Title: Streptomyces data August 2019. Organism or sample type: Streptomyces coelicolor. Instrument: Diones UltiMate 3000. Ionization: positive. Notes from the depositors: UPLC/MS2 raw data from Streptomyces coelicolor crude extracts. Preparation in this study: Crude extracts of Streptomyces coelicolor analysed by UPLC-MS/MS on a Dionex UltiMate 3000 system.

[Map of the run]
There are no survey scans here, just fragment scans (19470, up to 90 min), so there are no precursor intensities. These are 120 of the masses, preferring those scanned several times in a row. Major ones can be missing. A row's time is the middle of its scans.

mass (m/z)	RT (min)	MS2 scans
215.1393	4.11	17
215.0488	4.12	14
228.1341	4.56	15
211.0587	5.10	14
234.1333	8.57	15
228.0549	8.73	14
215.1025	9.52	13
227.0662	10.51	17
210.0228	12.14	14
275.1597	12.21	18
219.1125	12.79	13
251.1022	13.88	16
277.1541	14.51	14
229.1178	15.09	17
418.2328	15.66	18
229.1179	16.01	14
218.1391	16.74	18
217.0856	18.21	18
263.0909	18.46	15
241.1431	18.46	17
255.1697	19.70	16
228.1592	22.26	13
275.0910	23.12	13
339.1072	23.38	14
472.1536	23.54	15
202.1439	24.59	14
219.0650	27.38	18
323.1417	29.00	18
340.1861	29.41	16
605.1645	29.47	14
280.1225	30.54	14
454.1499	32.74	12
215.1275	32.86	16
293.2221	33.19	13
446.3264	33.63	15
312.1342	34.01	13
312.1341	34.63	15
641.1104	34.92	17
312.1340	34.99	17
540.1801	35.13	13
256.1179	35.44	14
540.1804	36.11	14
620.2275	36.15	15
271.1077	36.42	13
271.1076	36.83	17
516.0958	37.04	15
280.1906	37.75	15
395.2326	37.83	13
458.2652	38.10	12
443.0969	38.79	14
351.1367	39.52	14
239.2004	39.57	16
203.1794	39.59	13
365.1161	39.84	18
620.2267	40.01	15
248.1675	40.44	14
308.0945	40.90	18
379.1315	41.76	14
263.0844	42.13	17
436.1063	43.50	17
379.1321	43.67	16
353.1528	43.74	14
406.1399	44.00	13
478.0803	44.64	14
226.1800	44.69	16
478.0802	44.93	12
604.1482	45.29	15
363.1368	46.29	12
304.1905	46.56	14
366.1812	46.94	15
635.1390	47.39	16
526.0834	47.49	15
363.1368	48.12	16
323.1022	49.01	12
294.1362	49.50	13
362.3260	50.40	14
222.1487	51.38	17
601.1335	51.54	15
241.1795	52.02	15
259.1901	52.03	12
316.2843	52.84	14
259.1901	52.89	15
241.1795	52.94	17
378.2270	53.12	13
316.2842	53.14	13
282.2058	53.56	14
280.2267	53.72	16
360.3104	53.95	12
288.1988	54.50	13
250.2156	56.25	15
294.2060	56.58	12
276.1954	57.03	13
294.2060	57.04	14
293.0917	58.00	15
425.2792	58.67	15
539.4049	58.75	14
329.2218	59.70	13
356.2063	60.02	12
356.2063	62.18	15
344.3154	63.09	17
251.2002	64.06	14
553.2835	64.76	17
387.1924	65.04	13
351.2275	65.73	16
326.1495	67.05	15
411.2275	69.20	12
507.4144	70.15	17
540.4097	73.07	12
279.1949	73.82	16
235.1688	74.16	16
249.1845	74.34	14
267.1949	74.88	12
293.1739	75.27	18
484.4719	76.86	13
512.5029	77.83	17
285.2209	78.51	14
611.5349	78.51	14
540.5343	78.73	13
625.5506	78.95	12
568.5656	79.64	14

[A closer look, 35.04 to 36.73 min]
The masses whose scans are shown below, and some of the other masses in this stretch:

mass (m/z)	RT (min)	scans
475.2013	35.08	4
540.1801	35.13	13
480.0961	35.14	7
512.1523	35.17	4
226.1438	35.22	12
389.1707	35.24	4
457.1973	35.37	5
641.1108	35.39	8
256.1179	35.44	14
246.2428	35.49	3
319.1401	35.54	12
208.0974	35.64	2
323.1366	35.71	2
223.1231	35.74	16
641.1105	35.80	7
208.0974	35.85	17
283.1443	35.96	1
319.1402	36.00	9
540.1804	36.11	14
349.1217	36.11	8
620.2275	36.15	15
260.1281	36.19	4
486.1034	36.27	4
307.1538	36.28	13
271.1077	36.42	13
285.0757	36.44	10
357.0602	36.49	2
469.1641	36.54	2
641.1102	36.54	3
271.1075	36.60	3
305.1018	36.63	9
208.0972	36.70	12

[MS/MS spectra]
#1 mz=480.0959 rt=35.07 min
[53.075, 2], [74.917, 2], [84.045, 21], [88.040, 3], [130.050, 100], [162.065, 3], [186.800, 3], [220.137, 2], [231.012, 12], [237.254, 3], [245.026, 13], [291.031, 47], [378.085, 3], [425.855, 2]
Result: Ion formula probably C21H22NO10S+. (p = 0.68).
Annotated peaks:
84.045 C4H6NO+
130.050 C5H8NO3+
245.026 C13H9O3S+
291.031 C14H11O5S+ loss of C7H11NO5

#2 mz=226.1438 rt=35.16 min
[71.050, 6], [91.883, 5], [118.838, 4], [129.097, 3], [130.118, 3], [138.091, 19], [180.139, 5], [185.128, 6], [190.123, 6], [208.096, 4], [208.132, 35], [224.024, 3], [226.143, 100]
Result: Ion formula probably C12H20NO3+. The call may need more than this one scan. (p = 0.84).
Annotated peaks:
138.091 C8H12NO+ loss of C4H8O2
180.139 C11H18NO+ loss of CH2O2
190.123 C12H16NO+ loss of 2 H2O
208.132 C12H18NO2+ loss of H2O
226.143 C12H20NO3+ precursor

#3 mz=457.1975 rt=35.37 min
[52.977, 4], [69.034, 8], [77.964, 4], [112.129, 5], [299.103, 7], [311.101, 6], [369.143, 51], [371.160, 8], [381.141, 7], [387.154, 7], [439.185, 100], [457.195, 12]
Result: Mass differences fit H2O to 439.185. Candidate ion formulas, none certain: C24H29N2O7+, score 0.68. If right, neutral C24H28N2O7, [M+H]+. Assuming C24H29N2O7+: peaks explained: 439.185 C24H27N2O6+, 387.154 C20H23N2O6+, 381.141 C21H21N2O5+, 371.160 C20H23N2O5+, 369.143 C20H21N2O5+, 311.101 C17H15N2O4+, 299.103 C16H15N2O4+, 69.034 C4H5O+. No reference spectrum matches.

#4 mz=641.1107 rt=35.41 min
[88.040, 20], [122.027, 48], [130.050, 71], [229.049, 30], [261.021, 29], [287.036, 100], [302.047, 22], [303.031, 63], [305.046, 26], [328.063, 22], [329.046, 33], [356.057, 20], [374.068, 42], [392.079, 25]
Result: By mass alone: 130.050 C5H8NO3+, 88.040 C3H6NO2+. Formula: undetermined. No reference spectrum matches.

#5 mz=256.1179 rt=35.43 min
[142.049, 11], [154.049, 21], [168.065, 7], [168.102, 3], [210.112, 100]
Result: C12H18NO5+; most likely C12H17NO5 as [M+H]+. No structure assigned. (p = 0.99). Class: Carboxylic acids and derivatives.
Annotated peaks:
142.049 C6H8NO3+ loss of C6H10O2
154.049 C7H8NO3+ loss of C5H10O2
168.065 C8H10NO3+ loss of C4H8O2
210.112 C11H16NO3+ loss of CH2O2

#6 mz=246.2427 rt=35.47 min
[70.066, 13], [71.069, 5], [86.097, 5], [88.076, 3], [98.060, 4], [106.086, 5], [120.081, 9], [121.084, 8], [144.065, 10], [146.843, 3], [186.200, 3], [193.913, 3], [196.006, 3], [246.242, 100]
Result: Ion formula C14H32NO2+; adduct and structure open.

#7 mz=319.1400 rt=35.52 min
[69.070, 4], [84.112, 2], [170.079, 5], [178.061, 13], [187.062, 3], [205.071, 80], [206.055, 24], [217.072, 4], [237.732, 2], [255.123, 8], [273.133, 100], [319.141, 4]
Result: C15H19N4O4+; most likely C15H18N4O4 as [M+H]+. No structure assigned. (p = 0.99).
Structure candidates for C15H18N4O4 [M+H]+, most likely first:
CCC(C)C(NC(=O)c1ccc2nc(C)[nH]c(=O)c2n1)C(=O)O (in silico): 0.15
none of these: 0.85
Annotated peaks:
69.070 C5H9+
178.061 C8H8N3O2+ loss of C7H11NO2
205.071 C9H9N4O2+ loss of C6H10O2
206.055 C9H8N3O3+ loss of C6H11NO
255.123 C14H15N4O+ loss of CH2O2 + H2O
273.133 C14H17N4O2+ loss of CH2O2
319.141 C15H19N4O4+ precursor

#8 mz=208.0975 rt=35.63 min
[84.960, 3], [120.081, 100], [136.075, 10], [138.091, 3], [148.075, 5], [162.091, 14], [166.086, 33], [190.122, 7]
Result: [M+H]+ of C11H13NO3; probably N-acetylphenylalanine, CC(=O)NC(Cc1ccccc1)C(=O)O or a near isomer. (p = 0.75).
Structure candidates for C11H13NO3 [M+H]+, most likely first:
N-acetylphenylalanine, CC(=O)NC(Cc1ccccc1)C(=O)O: 0.46
none of these: 0.54
Annotated peaks:
120.081 C8H10N+ loss of C3H4O3
136.075 C8H10NO+ loss of C3H4O2
148.075 C9H10NO+ loss of C2H4O2
162.091 C10H12NO+ loss of CH2O2
166.086 C9H12NO2+ loss of C2H2O

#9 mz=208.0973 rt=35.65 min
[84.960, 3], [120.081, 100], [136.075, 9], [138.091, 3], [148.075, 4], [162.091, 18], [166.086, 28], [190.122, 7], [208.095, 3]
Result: [M+H]+ of C11H13NO3; probably N-acetylphenylalanine, CC(=O)NC(Cc1ccccc1)C(=O)O or a near isomer. (p = 0.75). Class: Carboxylic acids and derivatives.
Structure candidates for C11H13NO3 [M+H]+, most likely first:
N-acetylphenylalanine, CC(=O)NC(Cc1ccccc1)C(=O)O: 0.46
none of these: 0.54
Annotated peaks:
120.081 C8H10N+ loss of C3H4O3
136.075 C8H10NO+ loss of C3H4O2
148.075 C9H10NO+ loss of C2H4O2
162.091 C10H12NO+ loss of CH2O2
166.086 C9H12NO2+ loss of C2H2O
208.095 C11H14NO3+ precursor

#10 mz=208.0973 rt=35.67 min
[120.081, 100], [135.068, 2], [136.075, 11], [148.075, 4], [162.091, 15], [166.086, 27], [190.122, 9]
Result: [M+H]+ of C11H13NO3; probably N-acetylphenylalanine, CC(=O)NC(Cc1ccccc1)C(=O)O or a near isomer. (p = 0.75).
Structure candidates for C11H13NO3 [M+H]+, most likely first:
N-acetylphenylalanine, CC(=O)NC(Cc1ccccc1)C(=O)O: 0.46
none of these: 0.54
Annotated peaks:
120.081 C8H10N+ loss of C3H4O3
136.075 C8H10NO+ loss of C3H4O2
148.075 C9H10NO+ loss of C2H4O2
162.091 C10H12NO+ loss of CH2O2
166.086 C9H12NO2+ loss of C2H2O

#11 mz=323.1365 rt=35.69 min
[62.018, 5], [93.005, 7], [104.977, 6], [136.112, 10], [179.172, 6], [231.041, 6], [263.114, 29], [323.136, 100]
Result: Ion formula probably C17H20N2NaO3+. (p = 0.73).
Annotated peaks:
93.005 C2H2N2NaO+
136.112 C9H14N+ loss of C8H6NNaO3
263.114 C15H16N2NaO+ loss of C2H4O2
323.136 C17H20N2NaO3+ precursor

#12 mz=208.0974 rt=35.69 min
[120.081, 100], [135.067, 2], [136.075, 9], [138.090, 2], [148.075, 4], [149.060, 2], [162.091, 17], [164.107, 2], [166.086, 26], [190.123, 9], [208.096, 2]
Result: [M+H]+ of C11H13NO3; probably N-acetylphenylalanine, CC(=O)NC(Cc1ccccc1)C(=O)O or a near isomer. (p = 0.75).
Structure candidates for C11H13NO3 [M+H]+, most likely first:
N-acetylphenylalanine, CC(=O)NC(Cc1ccccc1)C(=O)O: 0.46
none of these: 0.54
Annotated peaks:
120.081 C8H10N+ loss of C3H4O3
136.075 C8H10NO+ loss of C3H4O2
148.075 C9H10NO+ loss of C2H4O2
162.091 C10H12NO+ loss of CH2O2
166.086 C9H12NO2+ loss of C2H2O
208.096 C11H14NO3+ precursor

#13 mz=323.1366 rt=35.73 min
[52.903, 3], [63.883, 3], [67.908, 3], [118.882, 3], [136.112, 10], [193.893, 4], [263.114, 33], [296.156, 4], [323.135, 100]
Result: Ion formula probably C17H20N2NaO3+. (p = 0.75).
Annotated peaks:
136.112 C9H14N+ loss of C8H6NNaO3
263.114 C15H16N2NaO+ loss of C2H4O2
323.135 C17H20N2NaO3+ precursor

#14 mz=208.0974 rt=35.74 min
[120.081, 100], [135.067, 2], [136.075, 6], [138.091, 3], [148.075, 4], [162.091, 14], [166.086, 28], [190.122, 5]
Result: [M+H]+ of C11H13NO3; probably N-acetylphenylalanine, CC(=O)NC(Cc1ccccc1)C(=O)O or a near isomer. (p = 0.75).
Structure candidates for C11H13NO3 [M+H]+, most likely first:
N-acetylphenylalanine, CC(=O)NC(Cc1ccccc1)C(=O)O: 0.46
none of these: 0.54
Annotated peaks:
120.081 C8H10N+ loss of C3H4O3
136.075 C8H10NO+ loss of C3H4O2
162.091 C10H12NO+ loss of CH2O2
166.086 C9H12NO2+ loss of C2H2O

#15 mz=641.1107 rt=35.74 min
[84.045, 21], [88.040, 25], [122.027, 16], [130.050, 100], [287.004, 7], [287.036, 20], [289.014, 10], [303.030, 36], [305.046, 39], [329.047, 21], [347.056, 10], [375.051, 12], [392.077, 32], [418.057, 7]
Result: By mass alone: 130.050 C5H8NO3+, 88.040 C3H6NO2+, 84.045 C4H6NO+. Formula: undetermined. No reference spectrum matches.

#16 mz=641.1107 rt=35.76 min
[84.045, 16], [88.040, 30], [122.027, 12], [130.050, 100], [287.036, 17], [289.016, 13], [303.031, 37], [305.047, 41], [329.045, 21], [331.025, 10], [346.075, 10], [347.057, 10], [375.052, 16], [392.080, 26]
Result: By mass alone: 130.050 C5H8NO3+, 88.040 C3H6NO2+, 84.045 C4H6NO+. Formula: undetermined. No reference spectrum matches.

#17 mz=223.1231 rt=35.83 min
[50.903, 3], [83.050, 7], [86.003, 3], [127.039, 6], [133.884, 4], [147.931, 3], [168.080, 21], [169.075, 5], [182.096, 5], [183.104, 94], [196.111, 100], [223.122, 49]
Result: C15H15N2+; most likely C15H14N2 as [M+H]+. No structure assigned. (p = 0.98).
Annotated peaks:
168.080 C12H10N+ loss of C3H5N
169.075 C11H9N2+ loss of C4H6
182.096 C13H12N+ loss of C2H3N
183.104 C13H13N+•
196.111 C14H14N+ loss of HCN
223.122 C15H15N2+ precursor

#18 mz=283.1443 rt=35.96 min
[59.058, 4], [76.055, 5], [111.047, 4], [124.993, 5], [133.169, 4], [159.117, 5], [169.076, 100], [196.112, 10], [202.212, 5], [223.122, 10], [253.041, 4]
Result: C17H19N2O2+; most likely C17H18N2O2 as [M+H]+. No structure assigned. (p = 0.85).
Annotated peaks:
159.117 C12H15+ loss of C5H4N2O2
169.076 C11H9N2+ loss of C6H10O2
196.112 C14H14N+ loss of C3H5NO2
223.122 C15H15N2+ loss of C2H4O2

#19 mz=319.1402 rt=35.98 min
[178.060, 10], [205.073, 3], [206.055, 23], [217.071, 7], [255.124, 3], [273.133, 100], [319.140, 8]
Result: C15H19N4O4+; most likely C15H18N4O4 as [M+H]+. No structure assigned. (p = 0.97).
Structure candidates for C15H18N4O4 [M+H]+, most likely first:
CCC(C)C(NC(=O)c1ccc2nc(C)[nH]c(=O)c2n1)C(=O)O (in silico): 0.15
none of these: 0.85
Annotated peaks:
178.060 C8H8N3O2+ loss of C7H11NO2
206.055 C9H8N3O3+ loss of C6H11NO
217.071 C10H9N4O2+ loss of C5H10O2
273.133 C14H17N4O2+ loss of CH2O2
319.140 C15H19N4O4+ precursor

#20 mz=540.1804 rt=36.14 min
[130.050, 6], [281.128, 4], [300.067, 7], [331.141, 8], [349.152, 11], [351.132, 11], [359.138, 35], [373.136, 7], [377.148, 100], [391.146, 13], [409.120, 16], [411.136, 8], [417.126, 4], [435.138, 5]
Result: C27H30N3O7S+; most likely C27H29N3O7S as [M+H]+. No structure assigned. (p = 0.95).
Annotated peaks:
130.050 C5H8NO3+
281.128 C17H17N2O2+
300.067 C16H14NO3S+
349.152 C21H21N2O3+ loss of C6H9NO4S
351.132 C20H19N2O4+ loss of C7H11NO3S
359.138 C22H19N2O3+ loss of C5H11NO4S
373.136 C23H21N2OS+ loss of C4H9NO6
377.148 C22H21N2O4+ loss of C5H9NO3S
391.146 C23H23N2O2S+ loss of C4H7NO5
411.136 C22H23N2O4S+ loss of C5H7NO3
417.126 C24H21N2O3S+ loss of C3H9NO4
435.138 C24H23N2O4S+ loss of C3H7NO3

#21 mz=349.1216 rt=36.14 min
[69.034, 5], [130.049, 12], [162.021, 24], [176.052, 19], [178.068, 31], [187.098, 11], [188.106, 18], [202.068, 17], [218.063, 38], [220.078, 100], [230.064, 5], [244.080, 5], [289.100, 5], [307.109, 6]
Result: C17H21N2O4S+; most likely C17H20N2O4S as [M+H]+. No structure assigned. (p = 0.92).
Annotated peaks:
69.034 C4H5O+
130.049 C5H8NO3+
162.021 C5H8NO3S+ loss of C12H13NO
176.052 C10H10NS+ loss of C7H11NO4
178.068 C10H12NS+ loss of C7H9NO4
187.098 C12H13NO+•
188.106 C12H14NO+ loss of C5H7NO3S
202.068 C12H12NS+ loss of C5H9NO4
218.063 C12H12NOS+ loss of C5H9NO3
220.078 C12H14NOS+ loss of C5H7NO3
230.064 C13H12NOS+ loss of C4H9NO3
244.080 C14H14NOS+ loss of C3H7NO3
289.100 C15H17N2O2S+ loss of C2H4O2
307.109 C15H19N2O3S+ loss of C2H2O

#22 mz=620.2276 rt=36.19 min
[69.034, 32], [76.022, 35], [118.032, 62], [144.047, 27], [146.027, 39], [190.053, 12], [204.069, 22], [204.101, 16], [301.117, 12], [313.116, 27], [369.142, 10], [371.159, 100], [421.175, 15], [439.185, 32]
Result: By mass alone: 69.034 C4H5O+. Formula: undetermined. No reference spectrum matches.

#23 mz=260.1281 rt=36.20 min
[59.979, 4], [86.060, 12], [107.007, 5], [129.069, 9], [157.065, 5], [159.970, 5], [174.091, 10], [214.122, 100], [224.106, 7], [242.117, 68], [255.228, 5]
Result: C15H18NO3+; most likely C15H17NO3 as [M+H]+. No structure assigned. (p = 0.88).
Annotated peaks:
86.060 C4H8NO+ loss of C11H10O2
129.069 C10H9+ loss of C5H9NO3
157.065 C11H9O+ loss of C4H9NO2
174.091 C11H12NO+ loss of C4H6O2
214.122 C14H16NO+ loss of CH2O2
224.106 C15H14NO+ loss of 2 H2O
242.117 C15H16NO2+ loss of H2O

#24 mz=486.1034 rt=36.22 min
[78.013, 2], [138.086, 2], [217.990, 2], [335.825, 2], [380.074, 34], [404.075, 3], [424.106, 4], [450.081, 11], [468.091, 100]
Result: Mass differences fit H2O to 468.091, 2 H2O to 450.081. Formula: undetermined. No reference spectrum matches.

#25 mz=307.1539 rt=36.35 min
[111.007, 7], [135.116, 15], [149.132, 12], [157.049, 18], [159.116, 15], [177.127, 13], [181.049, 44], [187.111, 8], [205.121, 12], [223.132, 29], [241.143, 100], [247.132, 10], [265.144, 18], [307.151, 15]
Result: Ion formula C17H23O5+; adduct and structure open. (p = 1.00).
Annotated peaks:
111.007 C5H3O3+ loss of C12H20O2
135.116 C10H15+ loss of C7H8O5
149.132 C11H17+ loss of C6H6O5
157.049 C7H9O4+ loss of C10H14O
159.116 C12H15+ loss of C5H8O5
177.127 C12H17O+ loss of C5H6O4
181.049 C9H9O4+ loss of C8H14O
187.111 C13H15O+ loss of C4H8O4
205.121 C13H17O2+ loss of C4H6O3
223.132 C13H19O3+ loss of C4H4O2
241.143 C13H21O4+ loss of C4H2O
247.132 C15H19O3+ loss of C2H4O2
265.144 C15H21O4+ loss of C2H2O
307.151 C17H23O5+ precursor

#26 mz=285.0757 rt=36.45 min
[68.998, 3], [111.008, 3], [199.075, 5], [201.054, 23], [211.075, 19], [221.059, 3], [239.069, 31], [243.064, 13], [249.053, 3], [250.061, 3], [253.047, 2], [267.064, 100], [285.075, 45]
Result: [M+H]+ of C16H12O5; best candidate, uncertain: Cc1cc(O)c2c(O)cccc2c1-c1cc(=O)cc(O)o1. (p = 0.67). Class: Naphthalenes.
Structure candidates for C16H12O5 [M+H]+, most likely first:
Cc1cc(O)c2c(O)cccc2c1-c1cc(=O)cc(O)o1: 0.67
1-(6-acetyl-2,7-dihydroxydibenzofuran-3-yl)ethanone, CC(=O)c1cc2oc3c(C(C)=O)c(O)ccc3c2cc1O: 0.04
none of these: 0.29
Annotated peaks:
199.075 C13H11O2+ loss of C3H2O3
201.054 C12H9O3+ loss of C4H4O2
211.075 C14H11O2+ loss of C2H2O3
239.069 C15H11O3+ loss of CH2O2
243.064 C14H11O4+ loss of C2H2O
267.064 C16H11O4+ loss of H2O
285.075 C16H13O5+ precursor

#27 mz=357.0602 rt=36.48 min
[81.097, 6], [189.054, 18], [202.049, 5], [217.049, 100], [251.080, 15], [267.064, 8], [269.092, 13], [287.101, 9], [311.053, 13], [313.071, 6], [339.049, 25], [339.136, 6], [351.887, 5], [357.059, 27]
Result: C18H13O8+; most likely C18H12O8 as [M+H]+. No structure assigned. (p = 0.70).
Annotated peaks:
189.054 C11H9O3+ loss of C7H4O5
217.049 C12H9O4+ loss of C6H4O4
267.064 C16H11O4+ loss of C2H2O4
311.053 C17H11O6+ loss of CH2O2
313.071 C17H13O6+ loss of CO2
339.049 C18H11O7+ loss of H2O
357.059 C18H13O8+ precursor

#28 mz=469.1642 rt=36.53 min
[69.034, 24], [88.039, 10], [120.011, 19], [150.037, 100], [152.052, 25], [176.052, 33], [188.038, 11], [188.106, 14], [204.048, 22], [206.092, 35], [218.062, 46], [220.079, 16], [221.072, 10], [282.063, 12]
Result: By mass alone: 88.039 C3H6NO2+, 69.034 C4H5O+. Formula: undetermined. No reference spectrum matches.

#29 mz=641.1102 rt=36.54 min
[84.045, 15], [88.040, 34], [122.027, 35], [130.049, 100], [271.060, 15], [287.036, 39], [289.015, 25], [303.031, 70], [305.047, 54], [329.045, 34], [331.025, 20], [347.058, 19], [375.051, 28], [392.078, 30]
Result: By mass alone: 130.049 C5H8NO3+, 88.040 C3H6NO2+, 84.045 C4H6NO+. Formula: undetermined. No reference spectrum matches.

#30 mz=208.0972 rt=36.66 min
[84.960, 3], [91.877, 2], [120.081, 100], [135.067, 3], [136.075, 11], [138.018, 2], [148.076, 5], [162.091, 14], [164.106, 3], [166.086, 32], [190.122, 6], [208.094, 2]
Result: [M+H]+ of C11H13NO3; probably N-acetylphenylalanine, CC(=O)NC(Cc1ccccc1)C(=O)O or a near isomer. (p = 0.74). Class: Carboxylic acids and derivatives.
Structure candidates for C11H13NO3 [M+H]+, most likely first:
N-acetylphenylalanine, CC(=O)NC(Cc1ccccc1)C(=O)O: 0.46
none of these: 0.54
Annotated peaks:
120.081 C8H10N+ loss of C3H4O3
136.075 C8H10NO+ loss of C3H4O2
148.076 C9H10NO+ loss of C2H4O2
162.091 C10H12NO+ loss of CH2O2
166.086 C9H12NO2+ loss of C2H2O

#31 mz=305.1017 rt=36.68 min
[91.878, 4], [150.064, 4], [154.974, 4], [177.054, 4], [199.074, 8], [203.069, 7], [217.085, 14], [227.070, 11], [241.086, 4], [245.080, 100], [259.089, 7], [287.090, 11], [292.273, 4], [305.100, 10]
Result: Ion formula probably C16H17O6+. The call may need more than this one scan. (p = 0.53).
Annotated peaks:
199.074 C13H11O2+ loss of C3H6O4
203.069 C12H11O3+ loss of C4H6O3
217.085 C13H13O3+ loss of C3H4O3
227.070 C14H11O3+ loss of C2H6O3
241.086 C15H13O3+ loss of CH2O2 + H2O
245.080 C14H13O4+ loss of C2H4O2
287.090 C16H15O5+ loss of H2O
305.100 C16H17O6+ precursor

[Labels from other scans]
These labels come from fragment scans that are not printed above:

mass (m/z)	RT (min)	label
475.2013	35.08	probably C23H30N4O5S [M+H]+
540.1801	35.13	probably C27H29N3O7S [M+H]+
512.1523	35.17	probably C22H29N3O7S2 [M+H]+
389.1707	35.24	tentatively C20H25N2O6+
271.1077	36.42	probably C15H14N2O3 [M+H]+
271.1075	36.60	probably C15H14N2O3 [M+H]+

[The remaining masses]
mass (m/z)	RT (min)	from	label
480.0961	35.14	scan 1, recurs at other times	tentatively C21H22NO10S+ (perhaps background, or a peak's tail)
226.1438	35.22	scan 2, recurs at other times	tentatively C12H20NO3+ (perhaps background, or a peak's tail)
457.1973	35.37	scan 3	not assigned
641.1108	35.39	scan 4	not assigned
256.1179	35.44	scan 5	probably C12H17NO5 [M+H]+
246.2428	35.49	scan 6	probably C14H32NO2+
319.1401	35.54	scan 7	probably C15H18N4O4 [M+H]+
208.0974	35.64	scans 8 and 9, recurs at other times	likely N-acetylphenylalanine or an isomer, C11H13NO3 [M+H]+ (perhaps background, or a peak's tail)
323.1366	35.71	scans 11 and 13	tentatively C17H20N2NaO3+
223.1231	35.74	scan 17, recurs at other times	probably C15H14N2 [M+H]+ (perhaps background, or a peak's tail)
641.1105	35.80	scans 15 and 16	not assigned
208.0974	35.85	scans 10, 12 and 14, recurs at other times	likely N-acetylphenylalanine or an isomer, C11H13NO3 [M+H]+ (perhaps background, or a peak's tail)
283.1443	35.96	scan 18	probably C17H18N2O2 [M+H]+
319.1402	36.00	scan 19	probably C15H18N4O4 [M+H]+
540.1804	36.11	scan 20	probably C27H29N3O7S [M+H]+
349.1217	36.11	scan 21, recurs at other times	probably C17H20N2O4S [M+H]+ (perhaps background, or a peak's tail)
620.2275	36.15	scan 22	not assigned
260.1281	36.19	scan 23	probably C15H17NO3 [M+H]+
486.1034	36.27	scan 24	not assigned
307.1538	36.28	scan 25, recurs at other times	C17H23O5+ (perhaps background, or a peak's tail)
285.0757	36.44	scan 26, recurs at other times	tentatively Cc1cc(O)c2c(O)cccc2c1-c1cc(=O)cc(O)o1, C16H12O5 [M+H]+ (perhaps background, or a peak's tail)
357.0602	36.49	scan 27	probably C18H12O8 [M+H]+
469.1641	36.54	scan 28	not assigned
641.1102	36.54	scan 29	not assigned
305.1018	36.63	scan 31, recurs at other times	tentatively C16H17O6+ (perhaps background, or a peak's tail)
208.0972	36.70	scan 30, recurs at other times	likely N-acetylphenylalanine or an isomer, C11H13NO3 [M+H]+ (perhaps background, or a peak's tail)